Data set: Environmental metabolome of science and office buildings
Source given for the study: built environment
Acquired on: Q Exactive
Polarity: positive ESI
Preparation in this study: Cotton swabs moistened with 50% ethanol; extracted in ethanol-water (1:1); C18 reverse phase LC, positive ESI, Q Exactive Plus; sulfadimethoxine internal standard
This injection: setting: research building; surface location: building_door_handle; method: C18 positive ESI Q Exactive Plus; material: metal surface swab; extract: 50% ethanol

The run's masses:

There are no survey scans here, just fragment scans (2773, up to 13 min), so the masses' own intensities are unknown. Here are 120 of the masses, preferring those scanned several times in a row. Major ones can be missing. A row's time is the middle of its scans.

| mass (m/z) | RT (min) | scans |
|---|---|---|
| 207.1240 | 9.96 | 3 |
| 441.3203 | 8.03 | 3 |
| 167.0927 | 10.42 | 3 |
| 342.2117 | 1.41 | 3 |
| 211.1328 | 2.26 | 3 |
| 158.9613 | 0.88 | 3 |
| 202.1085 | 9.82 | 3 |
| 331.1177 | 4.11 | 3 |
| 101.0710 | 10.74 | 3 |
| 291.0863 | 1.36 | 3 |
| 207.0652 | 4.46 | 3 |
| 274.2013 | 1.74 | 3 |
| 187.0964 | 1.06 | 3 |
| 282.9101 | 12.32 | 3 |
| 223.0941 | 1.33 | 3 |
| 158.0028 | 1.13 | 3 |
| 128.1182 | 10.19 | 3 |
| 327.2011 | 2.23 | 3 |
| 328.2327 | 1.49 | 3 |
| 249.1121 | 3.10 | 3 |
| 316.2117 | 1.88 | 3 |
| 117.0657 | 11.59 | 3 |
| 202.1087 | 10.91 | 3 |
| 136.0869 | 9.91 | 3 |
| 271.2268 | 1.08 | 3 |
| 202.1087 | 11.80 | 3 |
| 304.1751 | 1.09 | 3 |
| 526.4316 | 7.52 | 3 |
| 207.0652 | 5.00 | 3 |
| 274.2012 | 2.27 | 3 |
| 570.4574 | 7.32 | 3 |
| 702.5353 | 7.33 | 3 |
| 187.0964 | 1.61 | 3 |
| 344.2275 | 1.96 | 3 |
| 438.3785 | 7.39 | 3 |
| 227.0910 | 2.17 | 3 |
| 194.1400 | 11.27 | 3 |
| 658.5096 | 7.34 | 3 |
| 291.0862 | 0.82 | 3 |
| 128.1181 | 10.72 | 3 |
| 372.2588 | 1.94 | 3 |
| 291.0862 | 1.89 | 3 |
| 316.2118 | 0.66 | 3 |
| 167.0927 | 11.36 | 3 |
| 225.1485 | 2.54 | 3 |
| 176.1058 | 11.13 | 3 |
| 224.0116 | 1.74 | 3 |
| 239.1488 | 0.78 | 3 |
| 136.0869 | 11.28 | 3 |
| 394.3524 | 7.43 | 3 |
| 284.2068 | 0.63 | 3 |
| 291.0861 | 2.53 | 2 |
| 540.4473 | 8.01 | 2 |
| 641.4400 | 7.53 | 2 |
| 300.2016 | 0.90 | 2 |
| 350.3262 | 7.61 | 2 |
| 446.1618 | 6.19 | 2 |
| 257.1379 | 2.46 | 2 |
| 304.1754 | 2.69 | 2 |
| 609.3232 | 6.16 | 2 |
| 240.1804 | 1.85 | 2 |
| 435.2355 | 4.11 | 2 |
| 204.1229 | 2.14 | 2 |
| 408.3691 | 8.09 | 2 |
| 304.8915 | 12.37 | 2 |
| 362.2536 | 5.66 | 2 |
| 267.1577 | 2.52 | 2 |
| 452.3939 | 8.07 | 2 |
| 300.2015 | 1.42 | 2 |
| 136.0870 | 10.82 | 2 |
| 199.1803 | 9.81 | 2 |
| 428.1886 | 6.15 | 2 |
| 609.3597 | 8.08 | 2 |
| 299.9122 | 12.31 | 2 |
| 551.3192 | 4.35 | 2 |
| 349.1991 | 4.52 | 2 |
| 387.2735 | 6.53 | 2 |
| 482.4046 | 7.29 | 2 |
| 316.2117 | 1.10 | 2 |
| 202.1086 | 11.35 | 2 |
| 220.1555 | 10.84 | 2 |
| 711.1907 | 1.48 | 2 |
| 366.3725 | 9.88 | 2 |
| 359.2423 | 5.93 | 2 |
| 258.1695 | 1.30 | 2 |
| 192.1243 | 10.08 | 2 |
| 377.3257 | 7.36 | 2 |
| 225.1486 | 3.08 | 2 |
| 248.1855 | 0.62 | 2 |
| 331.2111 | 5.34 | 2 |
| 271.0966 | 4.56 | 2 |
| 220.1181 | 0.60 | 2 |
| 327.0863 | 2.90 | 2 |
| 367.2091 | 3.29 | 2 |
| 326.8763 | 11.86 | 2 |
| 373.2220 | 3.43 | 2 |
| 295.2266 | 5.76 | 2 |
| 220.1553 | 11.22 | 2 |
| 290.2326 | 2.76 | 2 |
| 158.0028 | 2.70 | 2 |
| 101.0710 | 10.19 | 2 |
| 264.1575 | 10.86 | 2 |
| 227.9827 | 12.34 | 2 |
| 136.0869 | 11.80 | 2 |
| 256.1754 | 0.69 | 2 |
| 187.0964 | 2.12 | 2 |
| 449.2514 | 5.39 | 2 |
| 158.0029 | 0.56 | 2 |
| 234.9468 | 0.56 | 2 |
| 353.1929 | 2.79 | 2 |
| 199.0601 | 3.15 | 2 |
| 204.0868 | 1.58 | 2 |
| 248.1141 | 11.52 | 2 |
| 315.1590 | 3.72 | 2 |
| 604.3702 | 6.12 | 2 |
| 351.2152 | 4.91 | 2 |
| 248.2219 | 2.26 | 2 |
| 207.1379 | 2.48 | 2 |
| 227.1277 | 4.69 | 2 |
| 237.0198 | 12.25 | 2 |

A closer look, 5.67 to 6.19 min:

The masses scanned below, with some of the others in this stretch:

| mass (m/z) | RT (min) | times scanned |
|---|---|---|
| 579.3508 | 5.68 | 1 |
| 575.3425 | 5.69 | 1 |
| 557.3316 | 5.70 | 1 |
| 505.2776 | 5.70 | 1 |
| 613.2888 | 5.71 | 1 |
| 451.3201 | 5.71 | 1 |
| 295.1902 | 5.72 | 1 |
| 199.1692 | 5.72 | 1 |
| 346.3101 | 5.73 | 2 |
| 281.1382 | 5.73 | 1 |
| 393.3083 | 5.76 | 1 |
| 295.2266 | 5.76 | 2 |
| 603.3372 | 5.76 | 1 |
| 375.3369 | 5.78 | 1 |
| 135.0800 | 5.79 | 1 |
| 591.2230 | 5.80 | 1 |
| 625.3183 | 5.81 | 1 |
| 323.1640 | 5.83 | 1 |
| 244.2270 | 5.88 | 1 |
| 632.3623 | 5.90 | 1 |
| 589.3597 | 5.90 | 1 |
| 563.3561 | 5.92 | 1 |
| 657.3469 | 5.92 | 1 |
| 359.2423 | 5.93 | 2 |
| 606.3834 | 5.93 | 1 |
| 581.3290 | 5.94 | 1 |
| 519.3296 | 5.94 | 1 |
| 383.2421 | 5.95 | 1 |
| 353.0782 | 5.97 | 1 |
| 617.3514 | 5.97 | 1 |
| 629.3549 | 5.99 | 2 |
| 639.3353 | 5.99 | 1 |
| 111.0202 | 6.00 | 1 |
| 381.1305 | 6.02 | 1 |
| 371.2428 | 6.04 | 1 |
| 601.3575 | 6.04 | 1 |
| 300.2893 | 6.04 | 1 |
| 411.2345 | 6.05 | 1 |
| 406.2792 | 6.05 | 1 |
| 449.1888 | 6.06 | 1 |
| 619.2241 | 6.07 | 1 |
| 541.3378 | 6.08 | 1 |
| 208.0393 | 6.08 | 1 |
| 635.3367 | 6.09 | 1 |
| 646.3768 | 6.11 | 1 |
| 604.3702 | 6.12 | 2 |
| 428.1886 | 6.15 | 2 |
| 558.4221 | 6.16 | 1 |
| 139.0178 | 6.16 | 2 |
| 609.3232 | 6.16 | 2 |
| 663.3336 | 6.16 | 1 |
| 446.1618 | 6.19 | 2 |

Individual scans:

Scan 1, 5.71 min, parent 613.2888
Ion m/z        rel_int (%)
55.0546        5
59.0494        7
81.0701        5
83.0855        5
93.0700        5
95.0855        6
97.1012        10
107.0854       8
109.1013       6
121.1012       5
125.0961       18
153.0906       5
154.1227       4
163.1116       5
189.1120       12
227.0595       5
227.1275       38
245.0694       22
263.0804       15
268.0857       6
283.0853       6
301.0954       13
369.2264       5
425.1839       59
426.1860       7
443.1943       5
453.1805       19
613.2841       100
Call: Fragments with one fitting formula: 163.1116 C11H15O+, 154.1227 C9H16NO+, 125.0961 C8H13O+, 121.1012 C9H13+, 109.1013 C8H13+, 107.0854 C8H11+, 97.1012 C7H13+, 95.0855 C7H11+, 93.0700 C7H9+, 83.0855 C6H11+, 81.0701 C6H9+, 59.0494 C3H7O+, 55.0546 C4H7+.

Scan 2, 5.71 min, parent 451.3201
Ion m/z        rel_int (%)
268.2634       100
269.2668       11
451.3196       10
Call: Likely formula C22H46N2O5S ([M+H]+, ion C22H47N2O5S+).
Chance of each structure for C22H46N2O5S [M+H]+:
CCCCCCCCCCCCCC(=O)NCCC[N+](C)(C)CC(O)CS(=O)(=O)[O-] (49%)
something else (51%)
Fragment ions:
268.2634 C17H34NO+
451.3196 precursor

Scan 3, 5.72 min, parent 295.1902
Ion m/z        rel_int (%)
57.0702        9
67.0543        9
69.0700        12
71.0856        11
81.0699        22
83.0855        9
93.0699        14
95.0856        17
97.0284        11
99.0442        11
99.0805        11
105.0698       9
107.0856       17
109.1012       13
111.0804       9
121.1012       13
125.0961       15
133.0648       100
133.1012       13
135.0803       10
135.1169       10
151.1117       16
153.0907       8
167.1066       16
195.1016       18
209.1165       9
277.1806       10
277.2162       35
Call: Likely formula C17H26O4 ([M+H]+, ion C17H27O4+). This scan alone may not settle the call.
Chance of each structure for C17H26O4 [M+H]+:
6-Gingerol, CCCCCC(O)CC(=O)CCc1ccc(O)c(OC)c1 (11%)
5-hydroxy-1-[4-hydroxy-3-(hydroxymethyl)phenyl]decan-3-one, CCCCCC(O)CC(=O)CCc1ccc(O)c(CO)c1 (3%)
something else (86%)
Fragment ions:
57.0702 C4H9+
67.0543 C5H7+
69.0700 C5H9+
71.0856 C5H11+
81.0699 C6H9+
83.0855 C6H11+
93.0699 C7H9+
95.0856 C7H11+
97.0284 C5H5O2+
99.0442 C5H7O2+
99.0805 C6H11O+
105.0698 C8H9+
107.0856 C8H11+
109.1012 C8H13+
111.0804 C7H11O+
121.1012 C9H13+
125.0961 C8H13O+
133.0648 C9H9O+
133.1012 C10H13+
135.0803 C9H11O+
135.1169 C10H15+
151.1117 C10H15O+
153.0907 C9H13O2+
167.1066 C10H15O2+
195.1016 C11H15O3+
209.1165 C12H17O3+ loss of C5H10O
277.1806 C17H25O3+ loss of H2O

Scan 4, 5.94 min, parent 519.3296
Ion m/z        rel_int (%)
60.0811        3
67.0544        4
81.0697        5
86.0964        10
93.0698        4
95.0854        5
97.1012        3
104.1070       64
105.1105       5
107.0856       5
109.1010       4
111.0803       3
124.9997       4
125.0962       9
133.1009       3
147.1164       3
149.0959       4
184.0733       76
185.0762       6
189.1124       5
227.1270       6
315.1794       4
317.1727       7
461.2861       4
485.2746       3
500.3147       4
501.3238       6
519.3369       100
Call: Fragments with one fitting formula: 149.0959 C10H13O+, 125.0962 C8H13O+, 109.1010 C8H13+, 107.0856 C8H11+, 104.1070 C5H14NO+, 95.0854 C7H11+, 86.0964 C5H12N+, 81.0697 C6H9+. Possible markers: 104.1070 (choline).

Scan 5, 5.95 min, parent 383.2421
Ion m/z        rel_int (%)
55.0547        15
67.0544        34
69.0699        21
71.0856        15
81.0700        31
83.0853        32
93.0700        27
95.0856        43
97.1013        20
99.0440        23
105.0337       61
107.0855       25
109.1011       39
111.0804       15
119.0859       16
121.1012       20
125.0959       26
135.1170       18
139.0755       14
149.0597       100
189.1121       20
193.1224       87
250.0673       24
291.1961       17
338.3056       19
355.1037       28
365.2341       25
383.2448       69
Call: Ion formula probably C21H35O6+. Another ion of the same compound would help confirm this.
Fragment ions:
55.0547 C4H7+
67.0544 C5H7+
69.0699 C5H9+
71.0856 C5H11+
81.0700 C6H9+
83.0853 C6H11+
93.0700 C7H9+
95.0856 C7H11+
97.1013 C7H13+
99.0440 C5H7O2+
105.0337 C7H5O+
107.0855 C8H11+
109.1011 C8H13+
111.0804 C7H11O+
119.0859 C9H11+
121.1012 C9H13+
125.0959 C8H13O+
135.1170 C10H15+
139.0755 C8H11O2+
149.0597 C9H9O2+
189.1121 C9H17O4+
193.1224 C12H17O2+
291.1961 C18H27O3+ loss of C3H8O3
383.2448 precursor

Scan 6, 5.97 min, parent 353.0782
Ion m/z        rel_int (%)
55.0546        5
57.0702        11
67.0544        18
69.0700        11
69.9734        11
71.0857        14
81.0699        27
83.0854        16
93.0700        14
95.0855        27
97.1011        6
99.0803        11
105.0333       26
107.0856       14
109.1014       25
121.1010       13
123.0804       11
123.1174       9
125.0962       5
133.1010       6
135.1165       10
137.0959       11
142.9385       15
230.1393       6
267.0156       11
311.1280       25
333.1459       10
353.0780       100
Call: Likely formula C18H18O5 ([M+K]+, ion C18H18KO5+). This scan alone may not settle the call.
Fragment ions:
55.0546 C4H7+
57.0702 C4H9+
67.0544 C5H7+
69.0700 C5H9+
71.0857 C5H11+
81.0699 C6H9+
83.0854 C6H11+
93.0700 C7H9+
95.0855 C7H11+
97.1011 C7H13+
99.0803 C6H11O+
105.0333 C7H5O+
107.0856 C8H11+
109.1014 C8H13+
121.1010 C9H13+
123.0804 C8H11O+
125.0962 C8H13O+
133.1010 C10H13+
135.1165 C10H15+
137.0959 C9H13O+
142.9385 C2KO5+
353.0780 precursor

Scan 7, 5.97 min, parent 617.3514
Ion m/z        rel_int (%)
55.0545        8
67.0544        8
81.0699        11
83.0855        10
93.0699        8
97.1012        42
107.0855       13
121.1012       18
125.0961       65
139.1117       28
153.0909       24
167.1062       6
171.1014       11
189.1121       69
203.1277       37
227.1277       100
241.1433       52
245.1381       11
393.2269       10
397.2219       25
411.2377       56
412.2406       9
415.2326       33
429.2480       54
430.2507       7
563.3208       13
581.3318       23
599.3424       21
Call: Ion formula probably C31H53O12+.
Fragment ions:
55.0545 C4H7+
67.0544 C5H7+
81.0699 C6H9+
83.0855 C6H11+
93.0699 C7H9+
97.1012 C7H13+
107.0855 C8H11+
121.1012 C9H13+
125.0961 C8H13O+
139.1117 C9H15O+
153.0909 C9H13O2+
167.1062 C10H15O2+
171.1014 C9H15O3+
189.1121 C9H17O4+
203.1277 C10H19O4+
227.1277 C12H19O4+
241.1433 C13H21O4+
245.1381 C12H21O5+
393.2269 C22H33O6+
397.2219 C21H33O7+
411.2377 C22H35O7+
415.2326 C21H35O8+
429.2480 C22H37O8+
563.3208 C31H47O9+ loss of 3 H2O
581.3318 C31H49O10+ loss of 2 H2O
599.3424 C31H51O11+ loss of H2O

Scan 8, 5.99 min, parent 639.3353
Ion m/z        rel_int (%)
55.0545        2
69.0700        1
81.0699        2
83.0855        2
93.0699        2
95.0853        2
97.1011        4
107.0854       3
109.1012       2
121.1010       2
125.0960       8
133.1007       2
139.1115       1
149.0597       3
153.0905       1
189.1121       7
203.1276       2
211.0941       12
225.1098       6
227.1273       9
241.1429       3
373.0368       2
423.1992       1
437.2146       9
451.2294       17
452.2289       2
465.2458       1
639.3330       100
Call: Ion formula probably C31H52NaO12+.
Fragment ions:
55.0545 C4H7+
69.0700 C5H9+
81.0699 C6H9+
83.0855 C6H11+
93.0699 C7H9+
95.0853 C7H11+
97.1011 C7H13+
107.0854 C8H11+
109.1012 C8H13+
121.1010 C9H13+
125.0960 C8H13O+
133.1007 C10H13+
139.1115 C9H15O+
149.0597 C9H9O2+
153.0905 C9H13O2+
189.1121 C9H17O4+
203.1276 C10H19O4+
211.0941 C9H16NaO4+
225.1098 C10H18NaO4+
227.1273 C12H19O4+
241.1429 C13H21O4+
373.0368 C12H14NaO12+
423.1992 C20H32NaO8+
437.2146 C21H34NaO8+
451.2294 C22H36NaO8+
465.2458 C23H38NaO8+
639.3330 precursor

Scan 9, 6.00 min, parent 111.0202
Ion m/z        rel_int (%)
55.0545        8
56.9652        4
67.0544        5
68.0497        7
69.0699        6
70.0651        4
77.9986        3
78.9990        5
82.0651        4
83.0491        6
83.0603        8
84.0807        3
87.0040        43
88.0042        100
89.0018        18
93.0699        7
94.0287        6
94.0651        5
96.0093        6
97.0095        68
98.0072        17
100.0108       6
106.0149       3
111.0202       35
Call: No confident match or formula.

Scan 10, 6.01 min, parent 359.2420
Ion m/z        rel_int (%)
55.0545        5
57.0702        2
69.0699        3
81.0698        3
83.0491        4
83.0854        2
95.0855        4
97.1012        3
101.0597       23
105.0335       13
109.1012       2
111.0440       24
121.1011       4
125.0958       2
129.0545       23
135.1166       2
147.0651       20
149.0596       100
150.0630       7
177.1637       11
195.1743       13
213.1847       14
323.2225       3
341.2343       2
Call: Likely formula C19H34O6 ([M+H]+, ion C19H35O6+).
Fragment ions:
55.0545 C4H7+
83.0491 C5H7O+
95.0855 C7H11+
101.0597 C5H9O2+
105.0335 C7H5O+
111.0440 C6H7O2+
129.0545 C6H9O3+
147.0651 C6H11O4+
149.0596 C9H9O2+
177.1637 C13H21+
195.1743 C13H23O+
213.1847 C13H25O2+

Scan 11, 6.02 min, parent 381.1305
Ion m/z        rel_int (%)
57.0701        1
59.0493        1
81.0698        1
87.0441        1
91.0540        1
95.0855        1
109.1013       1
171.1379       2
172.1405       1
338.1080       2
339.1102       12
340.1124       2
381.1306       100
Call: Ion formula C20H22NaO6+; adduct and structure open. Another ion of the same compound would help confirm this.

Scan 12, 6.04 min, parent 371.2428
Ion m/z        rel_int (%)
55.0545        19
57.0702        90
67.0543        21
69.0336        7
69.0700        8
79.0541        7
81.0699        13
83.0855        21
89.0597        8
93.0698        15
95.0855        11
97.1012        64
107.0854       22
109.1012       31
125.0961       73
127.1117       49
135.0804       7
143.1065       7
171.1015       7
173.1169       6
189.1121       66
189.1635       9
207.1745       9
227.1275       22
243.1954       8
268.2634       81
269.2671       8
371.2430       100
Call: Ion formula probably C20H35O6+.
Fragment ions:
55.0545 C4H7+
57.0702 C4H9+
67.0543 C5H7+
69.0336 C4H5O+
69.0700 C5H9+
79.0541 C6H7+
81.0699 C6H9+
83.0855 C6H11+
89.0597 C4H9O2+
93.0698 C7H9+
95.0855 C7H11+
97.1012 C7H13+
107.0854 C8H11+
109.1012 C8H13+
125.0961 C8H13O+
127.1117 C8H15O+
135.0804 C9H11O+
143.1065 C8H15O2+
171.1015 C9H15O3+
173.1169 C9H17O3+
189.1121 C9H17O4+
189.1635 C14H21+
207.1745 C14H23O+
227.1275 C12H19O4+
243.1954 C14H27O3+
371.2430 precursor

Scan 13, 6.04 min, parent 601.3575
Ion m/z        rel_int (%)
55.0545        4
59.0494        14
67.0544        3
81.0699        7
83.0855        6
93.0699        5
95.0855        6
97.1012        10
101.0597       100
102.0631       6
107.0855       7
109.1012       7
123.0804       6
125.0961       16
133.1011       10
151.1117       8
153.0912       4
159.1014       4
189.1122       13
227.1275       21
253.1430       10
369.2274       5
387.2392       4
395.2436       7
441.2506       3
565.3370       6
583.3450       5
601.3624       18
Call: Tentative formulas, best first: C31H53O11+ 0.89. If C31H53O11+: fragments: 565.3370 C31H49O9+, 395.2436 C22H35O6+, 369.2274 C20H33O6+, 253.1430 C14H21O4+, 227.1275 C12H19O4+, 189.1122 C9H17O4+, 153.0912 C9H13O2+, 151.1117 C10H15O+, 133.1011 C10H13+, 125.0961 C8H13O+, 123.0804 C8H11O+, 109.1012 C8H13+, 107.0855 C8H11+, 101.0597 C5H9O2+, 97.1012 C7H13+, 95.0855 C7H11+, 93.0699 C7H9+, 83.0855 C6H11+, 81.0699 C6H9+, 59.0494 C3H7O+, 55.0545 C4H7+.

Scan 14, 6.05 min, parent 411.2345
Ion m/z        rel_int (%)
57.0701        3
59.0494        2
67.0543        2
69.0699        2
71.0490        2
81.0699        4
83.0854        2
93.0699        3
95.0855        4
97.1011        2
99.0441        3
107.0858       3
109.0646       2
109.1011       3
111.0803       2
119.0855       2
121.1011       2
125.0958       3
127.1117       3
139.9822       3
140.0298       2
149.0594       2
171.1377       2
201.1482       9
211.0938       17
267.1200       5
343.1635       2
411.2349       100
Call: Ion formula probably C20H36NaO7+.
Fragment ions:
57.0701 C4H9+
59.0494 C3H7O+
67.0543 C5H7+
69.0699 C5H9+
71.0490 C4H7O+
81.0699 C6H9+
83.0854 C6H11+
93.0699 C7H9+
95.0855 C7H11+
97.1011 C7H13+
99.0441 C5H7O2+
107.0858 C8H11+
109.0646 C7H9O+
109.1011 C8H13+
111.0803 C7H11O+
119.0855 C9H11+
121.1011 C9H13+
125.0958 C8H13O+
127.1117 C8H15O+
149.0594 C9H9O2+
171.1377 C10H19O2+
201.1482 C11H21O3+
211.0938 C9H16NaO4+
267.1200 C12H20NaO5+
411.2349 precursor

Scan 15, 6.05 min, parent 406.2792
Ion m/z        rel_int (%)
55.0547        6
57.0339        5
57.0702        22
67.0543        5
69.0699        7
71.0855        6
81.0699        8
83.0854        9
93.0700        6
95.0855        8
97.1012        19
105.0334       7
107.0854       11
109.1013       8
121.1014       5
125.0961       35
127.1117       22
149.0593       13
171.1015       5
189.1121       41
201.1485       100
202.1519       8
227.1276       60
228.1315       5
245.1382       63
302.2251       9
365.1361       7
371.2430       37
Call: Ion formula probably C20H40NO7+.
Fragment ions:
55.0547 C4H7+
57.0339 C3H5O+
57.0702 C4H9+
67.0543 C5H7+
69.0699 C5H9+
71.0855 C5H11+
81.0699 C6H9+
83.0854 C6H11+
93.0700 C7H9+
95.0855 C7H11+
97.1012 C7H13+
105.0334 C7H5O+
107.0854 C8H11+
109.1013 C8H13+
121.1014 C9H13+
125.0961 C8H13O+
127.1117 C8H15O+
149.0593 C9H9O2+
171.1015 C9H15O3+
189.1121 C9H17O4+
201.1485 C11H21O3+
245.1382 C12H21O5+
371.2430 C20H35O6+ loss of H2O + NH3

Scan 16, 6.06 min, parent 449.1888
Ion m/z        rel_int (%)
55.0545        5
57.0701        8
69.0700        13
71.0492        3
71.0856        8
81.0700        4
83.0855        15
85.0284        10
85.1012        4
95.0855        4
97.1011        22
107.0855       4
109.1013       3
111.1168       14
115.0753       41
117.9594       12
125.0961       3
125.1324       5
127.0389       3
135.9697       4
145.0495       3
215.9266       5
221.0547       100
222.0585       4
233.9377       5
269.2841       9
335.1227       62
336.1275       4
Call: Fragments with one fitting formula: 115.0753 C6H11O2+, 111.1168 C8H15+, 97.1011 C7H13+, 85.0284 C4H5O2+, 83.0855 C6H11+, 71.0856 C5H11+, 69.0700 C5H9+, 57.0701 C4H9+.

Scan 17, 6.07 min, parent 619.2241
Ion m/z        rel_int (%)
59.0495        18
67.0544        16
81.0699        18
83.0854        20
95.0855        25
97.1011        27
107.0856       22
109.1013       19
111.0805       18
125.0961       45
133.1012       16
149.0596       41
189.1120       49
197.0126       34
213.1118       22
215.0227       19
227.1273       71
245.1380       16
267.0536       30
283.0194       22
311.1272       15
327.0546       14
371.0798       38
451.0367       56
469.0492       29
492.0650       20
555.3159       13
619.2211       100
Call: Fragments with one fitting formula: 133.1012 C10H13+, 125.0961 C8H13O+, 111.0805 C7H11O+, 109.1013 C8H13+, 107.0856 C8H11+, 97.1011 C7H13+, 95.0855 C7H11+, 83.0854 C6H11+, 81.0699 C6H9+, 67.0544 C5H7+, 59.0495 C3H7O+.

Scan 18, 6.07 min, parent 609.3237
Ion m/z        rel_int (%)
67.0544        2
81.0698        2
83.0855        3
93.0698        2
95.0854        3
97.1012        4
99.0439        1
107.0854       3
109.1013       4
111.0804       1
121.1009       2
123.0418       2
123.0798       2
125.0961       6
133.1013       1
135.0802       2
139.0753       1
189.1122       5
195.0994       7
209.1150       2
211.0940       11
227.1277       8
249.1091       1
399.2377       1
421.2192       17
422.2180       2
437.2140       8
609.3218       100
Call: Likely formula C30H50O11 ([M+Na]+, ion C30H50NaO11+). Another ion of the same compound would help confirm this.
Fragment ions:
67.0544 C5H7+
81.0698 C6H9+
83.0855 C6H11+
93.0698 C7H9+
95.0854 C7H11+
97.1012 C7H13+
99.0439 C5H7O2+
107.0854 C8H11+
109.1013 C8H13+
111.0804 C7H11O+
121.1009 C9H13+
123.0418 C5H8NaO2+
123.0798 C8H11O+
125.0961 C8H13O+
133.1013 C10H13+
135.0802 C9H11O+
139.0753 C8H11O2+
189.1122 C9H17O4+
195.0994 C9H16NaO3+
209.1150 C10H18NaO3+
211.0940 C9H16NaO4+
227.1277 C12H19O4+
249.1091 C12H18NaO4+
399.2377 C21H35O7+
421.2192 C21H34NaO7+
437.2140 C21H34NaO8+
609.3218 precursor

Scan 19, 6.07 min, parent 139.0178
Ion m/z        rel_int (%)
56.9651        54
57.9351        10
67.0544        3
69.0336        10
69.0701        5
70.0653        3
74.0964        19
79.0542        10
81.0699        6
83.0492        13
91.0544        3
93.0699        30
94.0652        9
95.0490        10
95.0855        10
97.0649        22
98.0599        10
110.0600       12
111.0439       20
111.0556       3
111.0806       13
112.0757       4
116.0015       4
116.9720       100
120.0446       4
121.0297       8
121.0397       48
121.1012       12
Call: Unassigned.

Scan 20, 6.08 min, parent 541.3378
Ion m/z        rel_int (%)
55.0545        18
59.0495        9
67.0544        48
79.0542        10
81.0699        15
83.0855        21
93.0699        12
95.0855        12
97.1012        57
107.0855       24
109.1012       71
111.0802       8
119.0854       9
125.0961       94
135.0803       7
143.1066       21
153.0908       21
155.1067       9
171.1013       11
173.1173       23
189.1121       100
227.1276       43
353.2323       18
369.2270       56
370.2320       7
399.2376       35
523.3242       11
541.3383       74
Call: Ion formula probably C29H49O9+. This scan alone may not settle the call.
Fragment ions:
55.0545 C4H7+
59.0495 C3H7O+
67.0544 C5H7+
79.0542 C6H7+
81.0699 C6H9+
83.0855 C6H11+
93.0699 C7H9+
95.0855 C7H11+
97.1012 C7H13+
107.0855 C8H11+
109.1012 C8H13+
111.0802 C7H11O+
119.0854 C9H11+
125.0961 C8H13O+
135.0803 C9H11O+
143.1066 C8H15O2+
153.0908 C9H13O2+
155.1067 C9H15O2+
171.1013 C9H15O3+
173.1173 C9H17O3+
189.1121 C9H17O4+
227.1276 C12H19O4+
353.2323 C20H33O5+
369.2270 C20H33O6+
399.2376 C21H35O7+
541.3383 precursor

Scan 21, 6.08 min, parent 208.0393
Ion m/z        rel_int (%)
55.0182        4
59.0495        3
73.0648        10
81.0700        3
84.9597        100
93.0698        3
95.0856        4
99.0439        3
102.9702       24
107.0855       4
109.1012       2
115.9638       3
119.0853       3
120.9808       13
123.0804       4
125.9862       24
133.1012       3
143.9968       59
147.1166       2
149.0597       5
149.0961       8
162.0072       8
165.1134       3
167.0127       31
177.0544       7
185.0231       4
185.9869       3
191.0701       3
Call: Reads as calcium adduct ion (CaC7H10N3O2+).

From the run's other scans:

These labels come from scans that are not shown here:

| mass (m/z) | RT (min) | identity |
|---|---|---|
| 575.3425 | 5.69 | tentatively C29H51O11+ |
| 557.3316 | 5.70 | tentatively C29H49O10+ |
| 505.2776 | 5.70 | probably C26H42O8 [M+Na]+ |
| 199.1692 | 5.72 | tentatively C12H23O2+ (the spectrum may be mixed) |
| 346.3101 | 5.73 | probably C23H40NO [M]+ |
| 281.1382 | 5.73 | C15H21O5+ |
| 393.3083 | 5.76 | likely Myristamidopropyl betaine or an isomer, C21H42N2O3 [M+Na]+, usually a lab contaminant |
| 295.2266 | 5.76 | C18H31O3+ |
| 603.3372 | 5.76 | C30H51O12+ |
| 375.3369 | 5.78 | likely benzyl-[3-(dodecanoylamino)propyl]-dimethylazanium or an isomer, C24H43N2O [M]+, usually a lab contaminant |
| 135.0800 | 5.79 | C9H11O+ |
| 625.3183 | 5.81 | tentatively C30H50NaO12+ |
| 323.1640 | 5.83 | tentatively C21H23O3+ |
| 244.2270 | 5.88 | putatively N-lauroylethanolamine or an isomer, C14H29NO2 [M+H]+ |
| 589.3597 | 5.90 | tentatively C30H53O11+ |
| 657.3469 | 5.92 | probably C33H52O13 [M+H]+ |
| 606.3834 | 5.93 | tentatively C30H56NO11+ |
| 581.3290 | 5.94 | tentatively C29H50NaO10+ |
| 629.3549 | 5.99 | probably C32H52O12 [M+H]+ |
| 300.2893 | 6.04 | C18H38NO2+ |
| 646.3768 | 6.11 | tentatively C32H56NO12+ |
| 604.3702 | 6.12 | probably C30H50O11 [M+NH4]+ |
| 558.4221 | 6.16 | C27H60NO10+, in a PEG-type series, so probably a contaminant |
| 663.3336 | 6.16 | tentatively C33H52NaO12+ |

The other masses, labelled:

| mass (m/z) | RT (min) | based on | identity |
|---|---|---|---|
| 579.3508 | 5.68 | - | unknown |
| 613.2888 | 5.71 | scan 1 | unknown |
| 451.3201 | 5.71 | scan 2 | probably C22H46N2O5S [M+H]+ |
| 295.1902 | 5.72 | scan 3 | probably C17H26O4 [M+H]+ |
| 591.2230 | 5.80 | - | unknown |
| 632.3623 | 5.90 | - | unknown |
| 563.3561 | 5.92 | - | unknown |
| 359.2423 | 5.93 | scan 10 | probably C19H34O6 [M+H]+ |
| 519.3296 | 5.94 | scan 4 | unknown |
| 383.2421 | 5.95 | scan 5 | tentatively C21H35O6+ |
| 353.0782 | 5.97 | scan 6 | probably C18H18O5 [M+K]+ |
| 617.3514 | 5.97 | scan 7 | tentatively C31H53O12+ |
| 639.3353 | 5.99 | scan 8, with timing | tentatively C31H52NaO12+, though it may just be [M+H-H2O]+ of the molecule that gives 657.3469 (C33H52O13) |
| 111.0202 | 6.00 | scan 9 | unknown |
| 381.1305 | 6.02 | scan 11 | probably C20H22NaO6+ |
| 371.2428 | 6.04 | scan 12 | tentatively C20H35O6+ |
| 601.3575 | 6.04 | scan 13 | unknown |
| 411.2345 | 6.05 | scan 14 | tentatively C20H36NaO7+ |
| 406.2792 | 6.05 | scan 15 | tentatively C20H40NO7+ |
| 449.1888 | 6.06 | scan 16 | unknown |
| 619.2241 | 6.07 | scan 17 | unknown |
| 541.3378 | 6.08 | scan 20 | tentatively C29H49O9+ |
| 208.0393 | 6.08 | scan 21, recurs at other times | probably a calcium adduct ion (perhaps background, or a peak's tail) |
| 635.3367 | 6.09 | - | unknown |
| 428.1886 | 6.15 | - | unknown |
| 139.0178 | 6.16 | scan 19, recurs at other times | unknown (perhaps background, or a peak's tail) |
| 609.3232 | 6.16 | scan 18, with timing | probably [M+Na]+ of the molecule that gives 604.3702 (C30H50O11) |
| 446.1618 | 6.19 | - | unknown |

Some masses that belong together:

- At 6.12 min, 2 masses probably come from one molecule, C30H50O11: 604.3702 [M+NH4]+ and 609.3232 [M+Na]+.